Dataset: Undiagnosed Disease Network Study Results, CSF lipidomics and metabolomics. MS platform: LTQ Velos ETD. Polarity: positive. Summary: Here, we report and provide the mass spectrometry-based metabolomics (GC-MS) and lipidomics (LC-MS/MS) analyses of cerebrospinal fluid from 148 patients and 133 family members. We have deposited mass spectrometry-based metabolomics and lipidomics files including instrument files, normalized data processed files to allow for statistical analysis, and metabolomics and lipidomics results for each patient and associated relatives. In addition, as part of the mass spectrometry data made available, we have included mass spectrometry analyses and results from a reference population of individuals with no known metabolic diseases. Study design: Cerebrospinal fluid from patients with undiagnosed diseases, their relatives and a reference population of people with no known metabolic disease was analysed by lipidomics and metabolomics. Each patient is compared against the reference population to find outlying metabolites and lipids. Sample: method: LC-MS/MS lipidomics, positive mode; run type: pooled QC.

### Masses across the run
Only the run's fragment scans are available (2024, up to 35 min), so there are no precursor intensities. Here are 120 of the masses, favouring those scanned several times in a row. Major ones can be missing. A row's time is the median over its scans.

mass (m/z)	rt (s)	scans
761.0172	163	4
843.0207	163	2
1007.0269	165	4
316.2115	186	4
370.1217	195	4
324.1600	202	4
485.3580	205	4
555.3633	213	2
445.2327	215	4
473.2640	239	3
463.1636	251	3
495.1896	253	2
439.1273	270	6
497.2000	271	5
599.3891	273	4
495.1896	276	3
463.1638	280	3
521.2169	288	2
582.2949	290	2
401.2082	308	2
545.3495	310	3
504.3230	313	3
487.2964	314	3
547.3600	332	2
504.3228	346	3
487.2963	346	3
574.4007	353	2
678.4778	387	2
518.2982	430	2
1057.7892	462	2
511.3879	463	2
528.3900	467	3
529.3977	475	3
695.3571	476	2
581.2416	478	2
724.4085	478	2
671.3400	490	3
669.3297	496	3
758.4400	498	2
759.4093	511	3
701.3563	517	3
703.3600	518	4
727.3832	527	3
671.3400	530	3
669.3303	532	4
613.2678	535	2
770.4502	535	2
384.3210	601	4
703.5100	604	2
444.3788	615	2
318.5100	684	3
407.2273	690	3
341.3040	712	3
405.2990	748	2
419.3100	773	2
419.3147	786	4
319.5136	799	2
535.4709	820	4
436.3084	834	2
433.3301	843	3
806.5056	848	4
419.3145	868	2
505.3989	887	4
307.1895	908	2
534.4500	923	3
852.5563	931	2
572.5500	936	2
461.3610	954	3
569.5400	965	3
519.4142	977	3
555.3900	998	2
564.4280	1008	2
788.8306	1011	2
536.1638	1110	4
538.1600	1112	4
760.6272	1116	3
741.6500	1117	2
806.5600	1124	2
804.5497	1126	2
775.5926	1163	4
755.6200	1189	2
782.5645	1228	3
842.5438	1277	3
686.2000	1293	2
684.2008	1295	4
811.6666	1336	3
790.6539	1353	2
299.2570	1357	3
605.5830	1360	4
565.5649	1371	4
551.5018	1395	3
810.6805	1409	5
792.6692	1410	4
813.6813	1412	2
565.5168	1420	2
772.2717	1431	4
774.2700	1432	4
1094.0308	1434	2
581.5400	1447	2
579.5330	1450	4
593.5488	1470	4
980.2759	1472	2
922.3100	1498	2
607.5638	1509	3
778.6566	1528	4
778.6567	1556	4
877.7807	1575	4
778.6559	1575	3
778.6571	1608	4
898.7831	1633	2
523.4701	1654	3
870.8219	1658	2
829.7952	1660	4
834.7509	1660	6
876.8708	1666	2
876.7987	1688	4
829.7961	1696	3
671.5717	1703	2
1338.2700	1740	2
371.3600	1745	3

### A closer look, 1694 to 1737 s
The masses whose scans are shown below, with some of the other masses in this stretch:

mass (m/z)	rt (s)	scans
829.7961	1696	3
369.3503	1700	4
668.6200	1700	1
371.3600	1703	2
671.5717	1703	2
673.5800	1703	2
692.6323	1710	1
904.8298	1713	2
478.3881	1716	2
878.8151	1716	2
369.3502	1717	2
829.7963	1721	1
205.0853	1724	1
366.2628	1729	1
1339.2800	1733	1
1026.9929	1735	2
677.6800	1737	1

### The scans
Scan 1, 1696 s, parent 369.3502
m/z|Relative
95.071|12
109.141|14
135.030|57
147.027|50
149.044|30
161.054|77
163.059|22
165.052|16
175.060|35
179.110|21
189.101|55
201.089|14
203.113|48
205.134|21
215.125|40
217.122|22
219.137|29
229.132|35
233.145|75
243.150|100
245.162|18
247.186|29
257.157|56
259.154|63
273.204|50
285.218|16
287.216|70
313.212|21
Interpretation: Ion formula C27H45+; adduct and structure open. This scan alone may not settle the call. Much of the strong signal is not assigned to this ion.

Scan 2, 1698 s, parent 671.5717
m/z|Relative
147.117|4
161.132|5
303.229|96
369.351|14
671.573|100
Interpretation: A weak lead: CE 18:2, C45H76O2, [M+Na]+. (p = 0.58).
Peaks:
- 147.117 C11H15+
- 161.132 C12H17+
- 303.229 C18H32NaO2+
- 369.351 C27H45+
- 671.573 precursor

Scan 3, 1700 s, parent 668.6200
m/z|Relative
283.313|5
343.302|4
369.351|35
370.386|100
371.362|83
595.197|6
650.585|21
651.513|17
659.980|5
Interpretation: Tentative composition C41H82NO5+. This scan alone may not settle the call.

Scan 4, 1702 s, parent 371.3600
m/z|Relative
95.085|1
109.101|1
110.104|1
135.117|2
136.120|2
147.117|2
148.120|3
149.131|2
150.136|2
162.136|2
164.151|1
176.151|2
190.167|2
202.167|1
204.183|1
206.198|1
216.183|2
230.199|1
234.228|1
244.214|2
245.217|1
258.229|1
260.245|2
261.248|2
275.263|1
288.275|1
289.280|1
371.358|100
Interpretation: Small ions: 147.117 C11H15+, 135.117 C10H15+, 109.101 C8H13+.

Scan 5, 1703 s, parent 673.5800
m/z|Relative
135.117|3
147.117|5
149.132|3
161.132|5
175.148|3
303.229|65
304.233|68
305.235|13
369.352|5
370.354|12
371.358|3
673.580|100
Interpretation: Small ions: 161.132 C12H17+, 147.117 C11H15+.

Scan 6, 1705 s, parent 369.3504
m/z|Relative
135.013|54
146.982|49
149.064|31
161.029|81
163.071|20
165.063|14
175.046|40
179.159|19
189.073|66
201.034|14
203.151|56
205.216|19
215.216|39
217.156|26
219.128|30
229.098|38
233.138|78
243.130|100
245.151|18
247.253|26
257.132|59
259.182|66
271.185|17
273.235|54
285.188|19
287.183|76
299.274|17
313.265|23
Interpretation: Ion formula C27H45+; adduct and structure open. This scan alone may not settle the call. Much of the strong signal is not assigned to this ion.

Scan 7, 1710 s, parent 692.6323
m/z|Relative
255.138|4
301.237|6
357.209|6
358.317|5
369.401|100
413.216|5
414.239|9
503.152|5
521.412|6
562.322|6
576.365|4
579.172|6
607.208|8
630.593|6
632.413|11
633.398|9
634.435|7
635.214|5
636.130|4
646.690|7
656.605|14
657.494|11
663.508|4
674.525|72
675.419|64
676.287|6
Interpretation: Tentative composition C47H82NO2+. This scan alone may not settle the call. Much of the strong signal is not assigned to this ion.

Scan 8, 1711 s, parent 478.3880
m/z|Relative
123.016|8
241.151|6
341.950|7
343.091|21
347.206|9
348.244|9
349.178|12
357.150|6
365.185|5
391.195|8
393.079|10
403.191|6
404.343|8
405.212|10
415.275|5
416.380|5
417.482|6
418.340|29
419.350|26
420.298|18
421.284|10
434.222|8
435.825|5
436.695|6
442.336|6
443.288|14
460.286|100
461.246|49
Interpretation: Tentative composition C29H52NO4+. Much of the strong signal is not assigned to this ion.

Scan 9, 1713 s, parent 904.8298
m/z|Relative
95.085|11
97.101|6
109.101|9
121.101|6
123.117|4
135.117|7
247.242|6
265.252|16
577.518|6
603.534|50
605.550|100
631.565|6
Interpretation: Lipid: TG 54:2 (C57H106O6, [M+NH4]+).
Peaks:
- 95.085 C7H11+
- 97.101 C7H13+
- 109.101 C8H13+
- 121.101 C9H13+
- 123.117 C9H15+
- 135.117 C10H15+
- 247.242 C18H31+
- 265.252 C18H33O+
- 577.518 C37H69O4+
- 603.534 C39H71O4+
- 605.550 C39H73O4+
- 631.565 C41H75O4+

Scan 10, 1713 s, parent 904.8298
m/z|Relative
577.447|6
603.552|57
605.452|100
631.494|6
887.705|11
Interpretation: Tentative composition C57H110NO6+. Much of the strong signal is not assigned to this ion.

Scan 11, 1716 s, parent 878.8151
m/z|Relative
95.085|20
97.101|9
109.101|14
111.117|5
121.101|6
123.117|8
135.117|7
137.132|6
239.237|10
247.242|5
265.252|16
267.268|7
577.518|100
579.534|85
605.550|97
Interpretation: Level 3: TG 52:1 | C55H104O6 | [M+NH4]+.
Peaks:
- 95.085 C7H11+
- 97.101 C7H13+
- 109.101 C8H13+
- 111.117 C8H15+
- 121.101 C9H13+
- 123.117 C9H15+
- 135.117 C10H15+
- 137.132 C10H17+
- 239.237 C16H31O+
- 247.242 C18H31+
- 265.252 C18H33O+
- 267.268 C18H35O+
- 577.518 C37H69O4+
- 579.534 C37H71O4+
- 605.550 C39H73O4+

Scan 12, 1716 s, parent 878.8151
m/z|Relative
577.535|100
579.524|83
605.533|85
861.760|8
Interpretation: Ion formula C55H108NO6+; adduct and structure open. This scan alone may not settle the call.

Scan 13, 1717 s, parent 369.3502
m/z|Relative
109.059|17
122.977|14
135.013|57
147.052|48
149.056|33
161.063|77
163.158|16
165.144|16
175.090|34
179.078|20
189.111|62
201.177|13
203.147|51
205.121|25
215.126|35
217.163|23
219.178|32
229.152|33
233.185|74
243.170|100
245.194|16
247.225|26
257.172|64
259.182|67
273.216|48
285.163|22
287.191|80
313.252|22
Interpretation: Ion formula C27H45+; adduct and structure open. This scan alone may not settle the call. Much of the strong signal is not assigned to this ion.

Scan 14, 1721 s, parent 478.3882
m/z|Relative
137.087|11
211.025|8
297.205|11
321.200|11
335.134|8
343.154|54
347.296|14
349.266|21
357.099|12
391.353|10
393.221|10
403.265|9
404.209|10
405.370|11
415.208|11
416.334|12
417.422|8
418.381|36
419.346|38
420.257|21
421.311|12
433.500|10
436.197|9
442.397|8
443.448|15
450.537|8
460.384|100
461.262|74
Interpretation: Tentative composition C29H52NO4+. Much of the strong signal is not assigned to this ion.

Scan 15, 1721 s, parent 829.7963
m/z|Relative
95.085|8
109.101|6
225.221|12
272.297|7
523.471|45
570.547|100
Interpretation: Small ions: 109.101 C8H13+, 95.085 C7H11+.

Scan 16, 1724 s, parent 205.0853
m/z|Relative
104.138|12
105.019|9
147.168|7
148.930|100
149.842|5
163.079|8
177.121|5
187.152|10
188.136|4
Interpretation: Ion formula C12H13O3+; adduct and structure open. This scan alone may not settle the call. Much of the strong signal is not assigned to this ion.

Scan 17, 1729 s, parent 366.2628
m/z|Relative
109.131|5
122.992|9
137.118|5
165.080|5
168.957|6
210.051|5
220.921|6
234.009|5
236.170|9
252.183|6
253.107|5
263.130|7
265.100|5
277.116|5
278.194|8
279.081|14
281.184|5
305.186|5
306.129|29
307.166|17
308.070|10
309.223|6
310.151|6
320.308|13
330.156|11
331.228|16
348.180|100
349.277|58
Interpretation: Tentative composition C21H36NO4+. Much of the strong signal is not assigned to this ion.

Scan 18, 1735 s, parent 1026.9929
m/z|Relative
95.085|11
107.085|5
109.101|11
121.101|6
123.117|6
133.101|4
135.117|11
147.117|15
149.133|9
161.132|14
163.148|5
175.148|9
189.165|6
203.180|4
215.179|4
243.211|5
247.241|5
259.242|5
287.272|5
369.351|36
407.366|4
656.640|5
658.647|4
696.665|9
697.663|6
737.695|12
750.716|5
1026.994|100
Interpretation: Small ions: 163.148 C12H19+, 161.132 C12H17+, 149.133 C11H17+, 147.117 C11H15+, 135.117 C10H15+, 133.101 C10H13+, 123.117 C9H15+, 121.101 C9H13+, 109.101 C8H13+, 107.085 C8H11+, 95.085 C7H11+.

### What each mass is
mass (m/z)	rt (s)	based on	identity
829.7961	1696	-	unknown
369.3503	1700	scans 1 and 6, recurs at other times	probably C27H45+ (the spectrum may be mixed) (perhaps background, or a peak's tail)
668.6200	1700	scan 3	tentatively C41H82NO5+
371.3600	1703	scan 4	unknown
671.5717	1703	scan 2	tentatively CE 18:2, C45H76O2 [M+Na]+
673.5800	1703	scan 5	unknown
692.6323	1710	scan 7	tentatively C47H82NO2+ (the spectrum may be mixed)
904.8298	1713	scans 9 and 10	TG 54:2, C57H106O6 [M+NH4]+
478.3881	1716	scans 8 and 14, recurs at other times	tentatively C29H52NO4+ (the spectrum may be mixed) (perhaps background, or a peak's tail)
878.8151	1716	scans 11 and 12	TG 52:1, C55H104O6 [M+NH4]+
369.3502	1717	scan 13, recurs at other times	probably C27H45+ (the spectrum may be mixed) (perhaps background, or a peak's tail)
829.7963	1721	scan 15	unknown
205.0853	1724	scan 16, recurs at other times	probably C12H13O3+ (the spectrum may be mixed) (perhaps background, or a peak's tail)
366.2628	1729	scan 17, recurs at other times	tentatively C21H36NO4+ (the spectrum may be mixed) (perhaps background, or a peak's tail)
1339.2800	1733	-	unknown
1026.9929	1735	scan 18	unknown
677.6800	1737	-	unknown